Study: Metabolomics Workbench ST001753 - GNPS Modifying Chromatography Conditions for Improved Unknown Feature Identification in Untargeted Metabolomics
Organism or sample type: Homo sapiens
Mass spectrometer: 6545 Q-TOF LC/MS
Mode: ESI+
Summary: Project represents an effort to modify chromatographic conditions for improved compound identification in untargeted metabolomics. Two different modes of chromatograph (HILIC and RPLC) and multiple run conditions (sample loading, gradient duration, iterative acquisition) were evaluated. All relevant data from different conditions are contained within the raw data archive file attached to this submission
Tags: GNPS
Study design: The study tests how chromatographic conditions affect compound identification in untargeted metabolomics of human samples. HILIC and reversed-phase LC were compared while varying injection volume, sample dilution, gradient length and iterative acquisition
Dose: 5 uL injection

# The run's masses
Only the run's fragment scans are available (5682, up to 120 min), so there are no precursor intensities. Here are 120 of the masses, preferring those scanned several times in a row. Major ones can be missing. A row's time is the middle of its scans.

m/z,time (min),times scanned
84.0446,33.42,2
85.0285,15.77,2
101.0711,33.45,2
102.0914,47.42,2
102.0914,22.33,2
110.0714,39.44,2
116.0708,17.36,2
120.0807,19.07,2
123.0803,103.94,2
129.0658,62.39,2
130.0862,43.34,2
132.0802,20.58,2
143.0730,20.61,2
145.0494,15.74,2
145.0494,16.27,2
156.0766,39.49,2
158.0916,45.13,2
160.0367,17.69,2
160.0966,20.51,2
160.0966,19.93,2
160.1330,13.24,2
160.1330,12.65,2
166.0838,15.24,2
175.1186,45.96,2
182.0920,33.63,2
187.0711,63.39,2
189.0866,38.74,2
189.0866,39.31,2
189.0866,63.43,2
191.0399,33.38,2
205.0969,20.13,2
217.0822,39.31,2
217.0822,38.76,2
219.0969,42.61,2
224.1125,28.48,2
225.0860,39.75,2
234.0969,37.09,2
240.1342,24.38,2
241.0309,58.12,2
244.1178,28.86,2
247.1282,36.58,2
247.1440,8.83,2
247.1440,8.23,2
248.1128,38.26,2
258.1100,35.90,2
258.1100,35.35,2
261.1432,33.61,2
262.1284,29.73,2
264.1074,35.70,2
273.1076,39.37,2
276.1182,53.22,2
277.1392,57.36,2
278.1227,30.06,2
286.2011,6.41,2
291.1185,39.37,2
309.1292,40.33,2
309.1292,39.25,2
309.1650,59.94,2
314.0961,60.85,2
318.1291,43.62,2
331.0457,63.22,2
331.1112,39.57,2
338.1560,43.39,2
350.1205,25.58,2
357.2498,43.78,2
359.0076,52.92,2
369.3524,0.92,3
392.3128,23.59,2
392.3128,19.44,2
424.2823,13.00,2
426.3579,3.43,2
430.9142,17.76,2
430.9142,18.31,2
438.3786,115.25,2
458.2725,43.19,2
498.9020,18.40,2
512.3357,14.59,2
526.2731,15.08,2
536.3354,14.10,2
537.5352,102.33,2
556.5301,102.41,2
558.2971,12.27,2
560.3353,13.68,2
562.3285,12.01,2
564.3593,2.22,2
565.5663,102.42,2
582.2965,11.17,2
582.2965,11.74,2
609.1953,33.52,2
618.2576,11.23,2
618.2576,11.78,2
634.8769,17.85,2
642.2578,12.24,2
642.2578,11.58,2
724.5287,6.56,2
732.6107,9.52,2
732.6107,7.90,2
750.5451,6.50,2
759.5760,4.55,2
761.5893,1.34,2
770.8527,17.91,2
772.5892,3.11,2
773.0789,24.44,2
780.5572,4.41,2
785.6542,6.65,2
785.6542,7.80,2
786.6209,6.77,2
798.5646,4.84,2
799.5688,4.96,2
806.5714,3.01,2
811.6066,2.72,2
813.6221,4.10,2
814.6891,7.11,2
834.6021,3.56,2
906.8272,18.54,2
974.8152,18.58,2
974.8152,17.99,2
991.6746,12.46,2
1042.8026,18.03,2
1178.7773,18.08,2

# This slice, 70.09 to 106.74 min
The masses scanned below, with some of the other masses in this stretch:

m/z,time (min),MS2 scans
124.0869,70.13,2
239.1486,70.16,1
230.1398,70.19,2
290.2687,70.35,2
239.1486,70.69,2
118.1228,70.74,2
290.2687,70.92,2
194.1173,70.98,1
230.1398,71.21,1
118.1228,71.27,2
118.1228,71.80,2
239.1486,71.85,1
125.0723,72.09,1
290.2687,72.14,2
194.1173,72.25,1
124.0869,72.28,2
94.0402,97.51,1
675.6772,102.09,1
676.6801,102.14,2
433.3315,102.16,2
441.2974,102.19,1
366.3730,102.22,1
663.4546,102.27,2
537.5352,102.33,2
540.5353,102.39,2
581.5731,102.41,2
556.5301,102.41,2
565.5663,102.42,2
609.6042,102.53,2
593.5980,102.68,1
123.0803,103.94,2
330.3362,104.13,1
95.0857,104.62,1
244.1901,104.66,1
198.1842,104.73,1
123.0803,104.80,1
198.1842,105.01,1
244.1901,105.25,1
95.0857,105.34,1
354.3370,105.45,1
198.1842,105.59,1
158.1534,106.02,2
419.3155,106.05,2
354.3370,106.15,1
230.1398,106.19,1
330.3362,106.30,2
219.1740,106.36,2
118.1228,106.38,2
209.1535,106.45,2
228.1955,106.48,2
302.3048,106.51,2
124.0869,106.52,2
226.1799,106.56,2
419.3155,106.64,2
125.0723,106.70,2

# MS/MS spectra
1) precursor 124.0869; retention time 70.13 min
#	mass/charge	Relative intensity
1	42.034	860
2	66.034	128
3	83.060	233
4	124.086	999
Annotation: C6H10N3+; most likely C6H9N3 as [M+H]+. No structure assigned.
Ranked candidates for C6H9N3 [M+H]+: 2,4,6-trimethyl-1,3,5-triazine, Cc1nc(C)nc(C)n1 (16%); not listed (84%)
Fragment ions: 124.086 = precursor; 83.060 = C4H7N2+ (C2H3N lost); 66.034 = C4H4N+ (C2H6N2 lost); 42.034 = C2H4N+ (C4H6N2 lost)

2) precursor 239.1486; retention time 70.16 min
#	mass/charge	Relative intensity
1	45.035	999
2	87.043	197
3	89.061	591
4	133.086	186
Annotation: [M+H]+ of C10H22O6; probably pentaethylene glycol, OCCOCCOCCOCCOCCO or a near isomer.
Ranked candidates for C10H22O6 [M+H]+: pentaethylene glycol, OCCOCCOCCOCCOCCO (33%); not listed (67%)
Fragment ions: 133.086 = C6H13O3+; 89.061 = C4H9O2+; 87.043 = C4H7O2+; 45.035 = C2H5O+

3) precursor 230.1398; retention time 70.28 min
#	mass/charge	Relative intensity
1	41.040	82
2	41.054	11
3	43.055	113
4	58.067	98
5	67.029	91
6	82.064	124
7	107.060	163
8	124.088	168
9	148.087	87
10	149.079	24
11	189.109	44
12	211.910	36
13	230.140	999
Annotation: Ion formula probably C12H16N5+. Class: Diazines. This scan alone may not settle the call.
Fragment ions: 230.140 = precursor; 148.087 = C8H10N3+ (C4H6N2 lost); 107.060 = C6H7N2+; 82.064 = C5H8N+; 67.029 = C3H3N2+; 43.055 = C3H7+

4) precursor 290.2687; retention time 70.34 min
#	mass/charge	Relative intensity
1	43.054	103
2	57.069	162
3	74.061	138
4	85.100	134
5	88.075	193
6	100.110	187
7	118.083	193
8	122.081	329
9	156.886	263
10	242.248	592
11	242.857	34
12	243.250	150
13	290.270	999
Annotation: C16H36NO3+; most likely C16H35NO3 as [M+H]+. No structure assigned.
Fragment ions: 290.270 = precursor; 242.248 = C15H32NO+ (CH4O2 lost); 122.081 = C4H12NO3+; 88.075 = C4H10NO+; 85.100 = C6H13+; 74.061 = C3H8NO+; 43.054 = C3H7+

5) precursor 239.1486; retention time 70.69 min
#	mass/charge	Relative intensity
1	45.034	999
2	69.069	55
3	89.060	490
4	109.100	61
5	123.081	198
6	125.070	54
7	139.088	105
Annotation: Likely pentaethylene glycol, OCCOCCOCCOCCOCCO (C10H22O6, [M+H]+).
Ranked candidates for C10H22O6 [M+H]+: pentaethylene glycol, OCCOCCOCCOCCOCCO (79%); not listed (21%)
Fragment ions: 123.081 = C8H11O+; 109.100 = C8H13+; 89.060 = C4H9O2+; 69.069 = C5H9+; 45.034 = C2H5O+

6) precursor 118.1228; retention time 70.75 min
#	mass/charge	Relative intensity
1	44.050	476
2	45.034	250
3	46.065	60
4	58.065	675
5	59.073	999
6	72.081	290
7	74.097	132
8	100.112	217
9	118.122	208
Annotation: Likely N,N-Diethylethanolamine, CCN(CC)CCO (C6H15NO, [M+H]+).
Ranked candidates for C6H15NO [M+H]+: N,N-Diethylethanolamine, CCN(CC)CCO (80%); not listed (20%)
Fragment ions: 118.122 = precursor; 100.112 = C6H14N+ (H2O lost); 74.097 = C4H12N+ (C2H4O lost); 72.081 = C4H10N+ (C2H6O lost); 58.065 = C3H8N+ (C3H8O lost); 46.065 = C2H8N+ (C4H8O lost); 45.034 = C2H5O+ (C4H11N lost); 44.050 = C2H6N+ (C4H10O lost)

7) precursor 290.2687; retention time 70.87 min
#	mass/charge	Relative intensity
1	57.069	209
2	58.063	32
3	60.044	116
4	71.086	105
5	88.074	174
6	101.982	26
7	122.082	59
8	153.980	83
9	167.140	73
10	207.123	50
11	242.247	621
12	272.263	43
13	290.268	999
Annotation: [M+H]+ of C16H35NO3; a weak lead is N,N-bis(2-hydroxyethyl)dodecan-1-amine oxide, CCCCCCCCCCCC[N+]([O-])(CCO)CCO or something close to it.
Fragment ions: 290.268 = precursor; 242.247 = C15H32NO+ (CH4O2 lost); 122.082 = C4H12NO3+; 71.086 = C5H11+; 60.044 = C2H6NO+; 57.069 = C4H9+

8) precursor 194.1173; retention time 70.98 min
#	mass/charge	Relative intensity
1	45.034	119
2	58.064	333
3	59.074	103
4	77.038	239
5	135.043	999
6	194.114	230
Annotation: [M]+ of C11H16NO2; best candidate, uncertain: (4-carboxyphenyl)methyl-trimethylazanium, C[N+](C)(C)Cc1ccc(C(=O)O)cc1.
Ranked candidates for C11H16NO2 [M]+: (4-carboxyphenyl)methyl-trimethylazanium, C[N+](C)(C)Cc1ccc(C(=O)O)cc1 (55%); (3-carboxyphenyl)methyl-trimethylazanium, C[N+](C)(C)Cc1cccc(C(=O)O)c1 (6%); not listed (39%)
Fragment ions: 135.043 = C8H7O2+ (C3H9N lost); 77.038 = C6H5+; 45.034 = C2H5O+

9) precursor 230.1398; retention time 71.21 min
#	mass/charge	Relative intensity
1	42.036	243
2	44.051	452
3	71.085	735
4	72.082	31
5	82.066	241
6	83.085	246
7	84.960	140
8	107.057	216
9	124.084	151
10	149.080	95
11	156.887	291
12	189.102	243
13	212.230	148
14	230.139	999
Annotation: Ion formula probably C12H16N5+. This scan alone may not settle the call.

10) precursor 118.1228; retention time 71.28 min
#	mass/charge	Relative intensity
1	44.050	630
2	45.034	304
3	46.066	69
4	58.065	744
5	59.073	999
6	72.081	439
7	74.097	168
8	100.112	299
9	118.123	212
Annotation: Likely N,N-Diethylethanolamine, CCN(CC)CCO (C6H15NO, [M+H]+).
Ranked candidates for C6H15NO [M+H]+: N,N-Diethylethanolamine, CCN(CC)CCO (80%); not listed (20%)
Fragment ions: 118.123 = precursor; 100.112 = C6H14N+ (H2O lost); 74.097 = C4H12N+ (C2H4O lost); 72.081 = C4H10N+ (C2H6O lost); 58.065 = C3H8N+ (C3H8O lost); 46.066 = C2H8N+ (C4H8O lost); 45.034 = C2H5O+ (C4H11N lost); 44.050 = C2H6N+ (C4H10O lost)

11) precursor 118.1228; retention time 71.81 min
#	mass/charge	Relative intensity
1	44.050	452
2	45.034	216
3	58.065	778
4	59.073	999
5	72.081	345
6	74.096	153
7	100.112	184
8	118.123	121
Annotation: Likely N,N-Diethylethanolamine, CCN(CC)CCO (C6H15NO, [M+H]+).
Ranked candidates for C6H15NO [M+H]+: N,N-Diethylethanolamine, CCN(CC)CCO (80%); not listed (20%)
Fragment ions: 118.123 = precursor; 100.112 = C6H14N+ (H2O lost); 74.096 = C4H12N+ (C2H4O lost); 72.081 = C4H10N+ (C2H6O lost); 58.065 = C3H8N+ (C3H8O lost); 45.034 = C2H5O+ (C4H11N lost); 44.050 = C2H6N+ (C4H10O lost)

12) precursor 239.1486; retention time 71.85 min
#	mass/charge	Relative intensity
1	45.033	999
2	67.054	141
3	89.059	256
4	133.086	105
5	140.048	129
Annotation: [M+H]+ of C10H22O6; probably pentaethylene glycol, OCCOCCOCCOCCOCCO or a near isomer. Class: Organooxygen compounds.
Ranked candidates for C10H22O6 [M+H]+: pentaethylene glycol, OCCOCCOCCOCCOCCO (32%); not listed (68%)
Fragment ions: 133.086 = C6H13O3+; 89.059 = C4H9O2+; 67.054 = C5H7+; 45.033 = C2H5O+

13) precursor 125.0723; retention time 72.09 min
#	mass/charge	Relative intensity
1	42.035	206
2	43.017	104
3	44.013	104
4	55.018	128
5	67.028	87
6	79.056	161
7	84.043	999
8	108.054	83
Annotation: Low-mass fragments fit 55.018 C3H3O+. Formula: undetermined. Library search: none.

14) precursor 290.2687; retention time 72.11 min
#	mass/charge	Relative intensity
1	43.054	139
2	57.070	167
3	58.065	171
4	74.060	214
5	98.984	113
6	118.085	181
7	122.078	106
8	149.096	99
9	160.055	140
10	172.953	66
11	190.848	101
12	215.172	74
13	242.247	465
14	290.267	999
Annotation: C16H36NO3+; most likely C16H35NO3 as [M+H]+. No structure assigned.
Ranked candidates: 16-hydroxypalmitic acid, O=C(O)CCCCCCCCCCCCCCCO as [M+NH4]+ (13%); N,N-bis(2-hydroxyethyl)dodecan-1-amine oxide, CCCCCCCCCCCC[N+]([O-])(CCO)CCO as [M+H]+ (5%); hydroxyhexadecanoate, CCCCCCCCCCCCCCC(O)C(=O)O as [M+NH4]+ (4%); not listed (78%)
Fragment ions: 290.267 = precursor; 242.247 = C15H32NO+ (CH4O2 lost); 74.060 = C3H8NO+; 58.065 = C3H8N+; 57.070 = C4H9+; 43.054 = C3H7+

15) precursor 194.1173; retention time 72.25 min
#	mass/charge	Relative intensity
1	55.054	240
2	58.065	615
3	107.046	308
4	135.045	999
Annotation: [M]+ of C11H16NO2; best candidate, uncertain: (4-carboxyphenyl)methyl-trimethylazanium, C[N+](C)(C)Cc1ccc(C(=O)O)cc1.
Ranked candidates for C11H16NO2 [M]+: (4-carboxyphenyl)methyl-trimethylazanium, C[N+](C)(C)Cc1ccc(C(=O)O)cc1 (57%); (3-carboxyphenyl)methyl-trimethylazanium, C[N+](C)(C)Cc1cccc(C(=O)O)c1 (6%); not listed (37%)
Fragment ions: 135.045 = C8H7O2+ (C3H9N lost); 58.065 = C3H8N+; 55.054 = C4H7+

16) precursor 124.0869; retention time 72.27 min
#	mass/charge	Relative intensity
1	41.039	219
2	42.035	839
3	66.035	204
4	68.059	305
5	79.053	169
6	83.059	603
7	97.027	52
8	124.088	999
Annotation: Ion formula C6H10N3+; adduct and structure open. This scan alone may not settle the call.
Fragment ions: 124.088 = precursor; 66.035 = C4H4N+ (C2H6N2 lost); 42.035 = C2H4N+ (C4H6N2 lost); 41.039 = C3H5+ (C3H5N3 lost)

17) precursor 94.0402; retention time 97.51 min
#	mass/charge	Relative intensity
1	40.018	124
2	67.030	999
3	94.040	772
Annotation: C4H4N3+; most likely C4H3N3 as [M+H]+. No structure assigned.
Ranked candidates for C4H3N3 [M+H]+: 2-(aminomethylidene)propanedinitrile, N#CC(C#N)=CN (25%); 2-cyanoethanimidoyl cyanide, N#CCC(=N)C#N (9%); 2-(cyanomethylideneamino)acetonitrile, N#CC=NCC#N (9%); not listed (57%)
Fragment ions: 94.040 = precursor; 67.030 = C3H3N2+ (HCN lost); 40.018 = C2H2N+ (C2H2N2 lost)

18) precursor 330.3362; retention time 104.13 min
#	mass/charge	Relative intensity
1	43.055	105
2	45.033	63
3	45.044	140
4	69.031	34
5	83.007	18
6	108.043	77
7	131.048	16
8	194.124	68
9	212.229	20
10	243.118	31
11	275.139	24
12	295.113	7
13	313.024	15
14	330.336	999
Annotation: Ion formula probably C20H44NO2+. This scan alone may not settle the call.

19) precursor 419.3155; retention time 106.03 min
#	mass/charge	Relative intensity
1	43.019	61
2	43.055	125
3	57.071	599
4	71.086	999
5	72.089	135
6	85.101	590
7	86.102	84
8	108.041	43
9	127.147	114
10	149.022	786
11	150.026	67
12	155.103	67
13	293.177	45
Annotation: C26H42O4, seen as [M+H]+. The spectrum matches Bis(3,5,5-trimethylhexyl) phthalate, CC(CCOC(=O)c1ccccc1C(=O)OCCC(C)CC(C)(C)C)CC(C)(C)C (MSI level 2). The spectrum does not separate it from Diisononyl phthalate (CC(C)CCCCCCOC(=O)c1ccccc1C(=O)OCCCCCCC(C)C).
Fragment ions: 149.022 = C8H5O3+; 127.147 = C9H19+; 85.101 = C6H13+; 71.086 = C5H11+; 57.071 = C4H9+; 43.055 = C3H7+

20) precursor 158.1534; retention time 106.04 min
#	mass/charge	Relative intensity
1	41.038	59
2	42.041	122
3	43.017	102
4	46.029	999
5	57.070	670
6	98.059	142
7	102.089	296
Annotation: C9H20NO+; most likely C9H19NO as [M+H]+. No structure assigned.
Fragment ions: 57.070 = C4H9+; 46.029 = CH4NO+; 43.017 = C2H3O+; 41.038 = C3H5+

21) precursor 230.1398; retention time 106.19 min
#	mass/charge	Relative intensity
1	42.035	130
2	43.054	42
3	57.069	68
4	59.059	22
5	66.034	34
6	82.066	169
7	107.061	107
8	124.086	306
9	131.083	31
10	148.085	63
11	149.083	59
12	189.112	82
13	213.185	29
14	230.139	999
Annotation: Ion formula C12H16N5+; adduct and structure open.
Fragment ions: 230.139 = precursor; 189.112 = C10H13N4+ (C2H3N lost); 149.083 = C7H9N4+ (C5H7N lost); 124.086 = C6H10N3+; 107.061 = C6H7N2+; 82.066 = C5H8N+; 66.034 = C4H4N+; 57.069 = C4H9+; 43.054 = C3H7+; 42.035 = C2H4N+

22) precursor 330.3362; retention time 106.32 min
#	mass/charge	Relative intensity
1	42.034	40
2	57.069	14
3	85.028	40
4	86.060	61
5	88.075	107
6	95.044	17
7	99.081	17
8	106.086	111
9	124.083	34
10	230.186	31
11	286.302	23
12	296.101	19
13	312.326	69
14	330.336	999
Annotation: Ion formula probably C20H44NO2+.
Ranked candidates: 2-[hexadecyl(2-hydroxyethyl)amino]ethanol, CCCCCCCCCCCCCCCCN(CCO)CCO as [M+H]+ (8%); eicosanoate, CCCCCCCCCCCCCCCCCCCC(=O)O as [M+NH4]+ (4%); not listed (88%)
Fragment ions: 330.336 = precursor; 312.326 = C20H42NO+ (H2O lost); 106.086 = C4H12NO2+; 99.081 = C6H11O+; 88.075 = C4H10NO+; 86.060 = C4H8NO+; 42.034 = C2H4N+

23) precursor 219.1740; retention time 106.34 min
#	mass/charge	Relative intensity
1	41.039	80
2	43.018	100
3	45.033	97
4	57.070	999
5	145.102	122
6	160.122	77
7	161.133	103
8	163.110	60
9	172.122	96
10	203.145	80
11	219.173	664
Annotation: C15H23O+; most likely C15H22O as [M+H]+. No structure assigned. Class: Benzene and substituted derivatives.
Fragment ions: 219.173 = precursor; 161.133 = C12H17+ (C3H6O lost); 145.102 = C11H13+ (C4H10O lost); 57.070 = C4H9+; 45.033 = C2H5O+; 43.018 = C2H3O+; 41.039 = C3H5+

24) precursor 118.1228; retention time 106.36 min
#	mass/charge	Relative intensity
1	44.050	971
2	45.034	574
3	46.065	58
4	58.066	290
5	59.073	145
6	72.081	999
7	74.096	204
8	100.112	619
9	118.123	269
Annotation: N,N-Diethylethanolamine, C6H15NO, [M+H]+, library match (level 2). SMILES C(C)N(CC)CCO.
Fragment ions: 118.123 = precursor; 100.112 = C6H14N+ (H2O lost); 74.096 = C4H12N+ (C2H4O lost); 72.081 = C4H10N+ (C2H6O lost); 58.066 = C3H8N+ (C3H8O lost); 46.065 = C2H8N+ (C4H8O lost); 45.034 = C2H5O+ (C4H11N lost); 44.050 = C2H6N+ (C4H10O lost)

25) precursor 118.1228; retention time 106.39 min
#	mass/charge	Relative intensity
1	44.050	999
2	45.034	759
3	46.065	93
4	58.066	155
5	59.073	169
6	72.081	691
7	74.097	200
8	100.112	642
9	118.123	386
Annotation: Neutral formula C6H15NO ([M+H]+); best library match N,N-Diethylethanolamine, SMILES CCN(CC)CCO.
Fragment ions: 118.123 = precursor; 100.112 = C6H14N+ (H2O lost); 74.097 = C4H12N+ (C2H4O lost); 72.081 = C4H10N+ (C2H6O lost); 58.066 = C3H8N+ (C3H8O lost); 46.065 = C2H8N+ (C4H8O lost); 45.034 = C2H5O+ (C4H11N lost); 44.050 = C2H6N+ (C4H10O lost)

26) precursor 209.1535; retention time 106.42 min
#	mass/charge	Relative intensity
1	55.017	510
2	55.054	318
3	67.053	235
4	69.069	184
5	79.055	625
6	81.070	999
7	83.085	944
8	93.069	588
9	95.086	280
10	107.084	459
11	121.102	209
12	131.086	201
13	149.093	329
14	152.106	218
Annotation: Ion formula C13H21O2+; adduct and structure open.
Fragment ions: 131.086 = C10H11+; 95.086 = C7H11+; 93.069 = C7H9+; 83.085 = C6H11+; 81.070 = C6H9+; 79.055 = C6H7+; 69.069 = C5H9+; 55.054 = C4H7+; 55.017 = C3H3O+

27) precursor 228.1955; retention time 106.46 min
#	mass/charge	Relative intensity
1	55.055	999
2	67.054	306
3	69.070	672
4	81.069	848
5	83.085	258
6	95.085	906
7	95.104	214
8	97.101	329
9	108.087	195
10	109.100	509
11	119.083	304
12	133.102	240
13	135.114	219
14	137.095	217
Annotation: Ion formula C13H26NO2+; adduct and structure open.
Fragment ions: 133.102 = C10H13+; 109.100 = C8H13+; 97.101 = C7H13+; 95.085 = C7H11+; 83.085 = C6H11+; 81.069 = C6H9+; 69.070 = C5H9+; 67.054 = C5H7+; 55.055 = C4H7+

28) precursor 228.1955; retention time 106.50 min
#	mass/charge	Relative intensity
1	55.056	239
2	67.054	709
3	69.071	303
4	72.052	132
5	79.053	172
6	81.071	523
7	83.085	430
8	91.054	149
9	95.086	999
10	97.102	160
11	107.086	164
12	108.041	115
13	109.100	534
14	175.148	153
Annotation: Ion formula C13H26NO2+; adduct and structure open.
Fragment ions: 175.148 = C13H19+ (2 H2O + NH3 lost); 97.102 = C7H13+; 95.086 = C7H11+; 91.054 = C7H7+; 83.085 = C6H11+; 81.071 = C6H9+; 79.053 = C6H7+; 69.071 = C5H9+; 67.054 = C5H7+

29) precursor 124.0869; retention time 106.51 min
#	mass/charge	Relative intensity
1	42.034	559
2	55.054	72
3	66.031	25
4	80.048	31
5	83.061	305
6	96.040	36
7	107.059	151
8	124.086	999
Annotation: Ion formula C6H10N3+; adduct and structure open.
Fragment ions: 124.086 = precursor; 83.061 = C4H7N2+ (C2H3N lost); 80.048 = C5H6N+ (CH4N2 lost); 55.054 = C4H7+ (C2H3N3 lost); 42.034 = C2H4N+ (C4H6N2 lost)

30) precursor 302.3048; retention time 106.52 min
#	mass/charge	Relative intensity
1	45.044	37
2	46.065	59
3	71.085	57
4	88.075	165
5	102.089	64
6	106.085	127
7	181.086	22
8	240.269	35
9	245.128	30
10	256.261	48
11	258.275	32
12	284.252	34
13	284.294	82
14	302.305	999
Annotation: Ion formula C18H40NO2+; adduct and structure open.
Fragment ions: 302.305 = precursor; 284.294 = C18H38NO+ (H2O lost); 240.269 = C16H34N+ (C2H6O2 lost); 88.075 = C4H10NO+; 71.085 = C5H11+; 46.065 = C2H8N+

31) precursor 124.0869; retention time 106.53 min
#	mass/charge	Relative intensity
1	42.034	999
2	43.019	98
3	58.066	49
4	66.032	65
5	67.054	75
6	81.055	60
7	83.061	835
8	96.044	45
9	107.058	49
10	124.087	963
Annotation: Ion formula C6H10N3+; adduct and structure open.
Fragment ions: 124.087 = precursor; 83.061 = C4H7N2+ (C2H3N lost); 67.054 = C5H7+ (CH3N3 lost); 42.034 = C2H4N+ (C4H6N2 lost)

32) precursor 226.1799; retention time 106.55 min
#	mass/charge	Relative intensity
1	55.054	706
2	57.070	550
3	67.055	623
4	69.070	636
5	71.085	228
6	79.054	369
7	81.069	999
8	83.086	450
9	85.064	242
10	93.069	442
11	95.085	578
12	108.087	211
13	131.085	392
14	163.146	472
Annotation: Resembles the [M+H-H2O]+ spectrum of FA 13:1;O2 (m/z 227.1642); the precursor differs by +HN -O. Ion formula C13H24NO2+. Treat the relationship as a lead only.
Fragment ions: 95.085 = C7H11+; 85.064 = C5H9O+; 83.086 = C6H11+; 81.069 = C6H9+; 79.054 = C6H7+; 71.085 = C5H11+; 69.070 = C5H9+; 67.055 = C5H7+; 57.070 = C4H9+; 55.054 = C4H7+

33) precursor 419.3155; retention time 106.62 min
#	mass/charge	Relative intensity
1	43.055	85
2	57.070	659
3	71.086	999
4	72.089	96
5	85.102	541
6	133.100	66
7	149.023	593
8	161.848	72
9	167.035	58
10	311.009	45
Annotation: [M+H]+ of Bis(3,5,5-trimethylhexyl) phthalate (C26H42O4); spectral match. CC(CCOC(=O)c1ccccc1C(=O)OCCC(C)CC(C)(C)C)CC(C)(C)C Regioisomers cannot be ruled out by MS2.
Fragment ions: 167.035 = C8H7O4+; 149.023 = C8H5O3+; 85.102 = C6H13+; 71.086 = C5H11+; 57.070 = C4H9+; 43.055 = C3H7+

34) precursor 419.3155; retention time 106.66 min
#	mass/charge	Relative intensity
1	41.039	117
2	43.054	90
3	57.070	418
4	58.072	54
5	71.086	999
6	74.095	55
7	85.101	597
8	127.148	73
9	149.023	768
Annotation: [M+H]+ of Bis(3,5,5-trimethylhexyl) phthalate (C26H42O4); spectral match. c1(C(=O)OCCC(C)CC(C)(C)C)ccccc1C(=O)OCCC(C)CC(C)(C)C A positional isomer or stereoisomer could give the same spectrum.
Fragment ions: 149.023 = C8H5O3+; 127.148 = C9H19+; 85.101 = C6H13+; 71.086 = C5H11+; 57.070 = C4H9+; 43.054 = C3H7+

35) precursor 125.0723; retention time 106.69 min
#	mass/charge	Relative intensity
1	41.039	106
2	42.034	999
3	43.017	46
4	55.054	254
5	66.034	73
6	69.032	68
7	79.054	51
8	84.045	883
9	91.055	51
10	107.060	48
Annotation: Ion formula C6H9N2O+; adduct and structure open.
Fragment ions: 107.060 = C6H7N2+ (H2O lost); 69.032 = C4H5O+ (C2H4N2 lost); 66.034 = C4H4N+ (C2H5NO lost); 55.054 = C4H7+ (C2H2N2O lost); 42.034 = C2H4N+ (C4H5NO lost); 41.039 = C3H5+ (C3H4N2O lost)

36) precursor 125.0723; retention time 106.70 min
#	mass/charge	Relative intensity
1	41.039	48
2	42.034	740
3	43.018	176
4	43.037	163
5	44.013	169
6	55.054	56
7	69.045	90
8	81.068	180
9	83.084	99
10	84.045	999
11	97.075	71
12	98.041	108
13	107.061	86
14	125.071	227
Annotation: Ion formula C6H9N2O+; adduct and structure open.
Fragment ions: 125.071 = precursor; 107.061 = C6H7N2+ (H2O lost); 97.075 = C5H9N2+ (CO lost); 84.045 = C4H6NO+ (C2H3N lost); 69.045 = C3H5N2+ (C3H4O lost); 55.054 = C4H7+ (C2H2N2O lost); 44.013 = CH2NO+ (C5H7N lost); 43.018 = C2H3O+ (C4H6N2 lost); 42.034 = C2H4N+ (C4H5NO lost); 41.039 = C3H5+ (C3H4N2O lost)

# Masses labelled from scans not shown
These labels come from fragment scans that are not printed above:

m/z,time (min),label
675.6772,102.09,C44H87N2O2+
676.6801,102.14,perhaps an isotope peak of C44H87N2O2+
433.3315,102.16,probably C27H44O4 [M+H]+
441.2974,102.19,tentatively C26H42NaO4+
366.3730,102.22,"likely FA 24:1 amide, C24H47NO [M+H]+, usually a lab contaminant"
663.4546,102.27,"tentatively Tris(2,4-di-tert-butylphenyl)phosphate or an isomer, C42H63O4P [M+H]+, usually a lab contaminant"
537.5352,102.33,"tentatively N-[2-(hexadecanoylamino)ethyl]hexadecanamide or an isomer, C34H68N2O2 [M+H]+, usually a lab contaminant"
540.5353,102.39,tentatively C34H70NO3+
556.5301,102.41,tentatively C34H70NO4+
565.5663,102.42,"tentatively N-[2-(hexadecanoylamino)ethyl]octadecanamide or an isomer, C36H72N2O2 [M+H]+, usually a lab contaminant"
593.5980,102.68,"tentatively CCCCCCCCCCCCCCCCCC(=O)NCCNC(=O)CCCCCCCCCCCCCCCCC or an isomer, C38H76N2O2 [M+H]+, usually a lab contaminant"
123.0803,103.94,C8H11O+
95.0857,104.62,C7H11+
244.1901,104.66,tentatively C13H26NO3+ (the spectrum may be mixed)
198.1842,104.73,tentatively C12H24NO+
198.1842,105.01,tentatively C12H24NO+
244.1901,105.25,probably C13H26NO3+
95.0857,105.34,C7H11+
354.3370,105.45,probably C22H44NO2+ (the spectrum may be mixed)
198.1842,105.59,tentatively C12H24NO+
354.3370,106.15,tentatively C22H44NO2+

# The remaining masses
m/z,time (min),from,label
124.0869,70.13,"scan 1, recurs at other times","probably C6H9N3 [M+H]+ (perhaps background, or a peak's tail)"
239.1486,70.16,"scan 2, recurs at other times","likely pentaethylene glycol or an isomer, C10H22O6 [M+H]+, usually a lab contaminant (perhaps background, or a peak's tail)"
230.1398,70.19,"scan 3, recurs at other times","tentatively C12H16N5+ (perhaps background, or a peak's tail)"
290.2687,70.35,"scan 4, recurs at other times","probably C16H35NO3 [M+H]+ (perhaps background, or a peak's tail)"
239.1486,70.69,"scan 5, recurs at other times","likely pentaethylene glycol, C10H22O6 [M+H]+, usually a lab contaminant (perhaps background, or a peak's tail)"
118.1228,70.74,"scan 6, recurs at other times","likely N,N-Diethylethanolamine, C6H15NO [M+H]+, usually a lab contaminant (perhaps background, or a peak's tail)"
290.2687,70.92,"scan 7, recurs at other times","tentatively N,N-bis(2-hydroxyethyl)dodecan-1-amine oxide or an isomer, C16H35NO3 [M+H]+, usually a lab contaminant (perhaps background, or a peak's tail)"
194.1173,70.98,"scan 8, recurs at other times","tentatively (4-carboxyphenyl)methyl-trimethylazanium, C11H16NO2 [M]+, usually a lab contaminant (perhaps background, or a peak's tail)"
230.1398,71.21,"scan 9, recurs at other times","tentatively C12H16N5+ (perhaps background, or a peak's tail)"
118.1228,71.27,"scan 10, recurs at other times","likely N,N-Diethylethanolamine, C6H15NO [M+H]+, usually a lab contaminant (perhaps background, or a peak's tail)"
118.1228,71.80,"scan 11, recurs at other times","likely N,N-Diethylethanolamine, C6H15NO [M+H]+, usually a lab contaminant (perhaps background, or a peak's tail)"
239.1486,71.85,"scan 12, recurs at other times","likely pentaethylene glycol or an isomer, C10H22O6 [M+H]+, usually a lab contaminant (perhaps background, or a peak's tail)"
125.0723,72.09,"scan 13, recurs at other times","unlabelled (perhaps background, or a peak's tail)"
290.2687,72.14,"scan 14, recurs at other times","probably C16H35NO3 [M+H]+ (perhaps background, or a peak's tail)"
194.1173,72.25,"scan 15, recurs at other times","tentatively (4-carboxyphenyl)methyl-trimethylazanium, C11H16NO2 [M]+, usually a lab contaminant (perhaps background, or a peak's tail)"
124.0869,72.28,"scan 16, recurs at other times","probably C6H10N3+ (perhaps background, or a peak's tail)"
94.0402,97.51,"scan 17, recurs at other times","probably C4H3N3 [M+H]+ (perhaps background, or a peak's tail)"
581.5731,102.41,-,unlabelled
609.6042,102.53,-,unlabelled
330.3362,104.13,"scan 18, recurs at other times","tentatively C20H44NO2+ (perhaps background, or a peak's tail)"
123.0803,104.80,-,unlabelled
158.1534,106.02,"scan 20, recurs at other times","probably C9H19NO [M+H]+ (perhaps background, or a peak's tail)"
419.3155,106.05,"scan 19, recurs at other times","putatively Bis(3,5,5-trimethylhexyl) phthalate or an isomer, C26H42O4 [M+H]+, usually a lab contaminant (perhaps background, or a peak's tail)"
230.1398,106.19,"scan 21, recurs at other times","C12H16N5+ (perhaps background, or a peak's tail)"
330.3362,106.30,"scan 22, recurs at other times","tentatively C20H44NO2+ (perhaps background, or a peak's tail)"
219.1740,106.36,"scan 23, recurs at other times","probably C15H22O [M+H]+ (perhaps background, or a peak's tail)"
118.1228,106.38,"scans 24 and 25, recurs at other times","putatively N,N-Diethylethanolamine, C6H15NO [M+H]+, usually a lab contaminant (perhaps background, or a peak's tail)"
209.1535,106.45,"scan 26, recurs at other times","C13H21O2+ (perhaps background, or a peak's tail)"
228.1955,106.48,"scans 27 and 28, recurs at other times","C13H26NO2+ (perhaps background, or a peak's tail)"
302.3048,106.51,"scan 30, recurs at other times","C18H40NO2+ (perhaps background, or a peak's tail)"
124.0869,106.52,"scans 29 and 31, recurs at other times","C6H10N3+ (perhaps background, or a peak's tail)"
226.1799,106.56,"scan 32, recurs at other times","C13H24NO2+ (perhaps background, or a peak's tail)"
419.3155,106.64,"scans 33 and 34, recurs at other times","putatively Bis(3,5,5-trimethylhexyl) phthalate or an isomer, C26H42O4 [M+H]+, usually a lab contaminant (perhaps background, or a peak's tail)"
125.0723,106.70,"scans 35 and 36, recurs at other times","C6H9N2O+ (perhaps background, or a peak's tail)"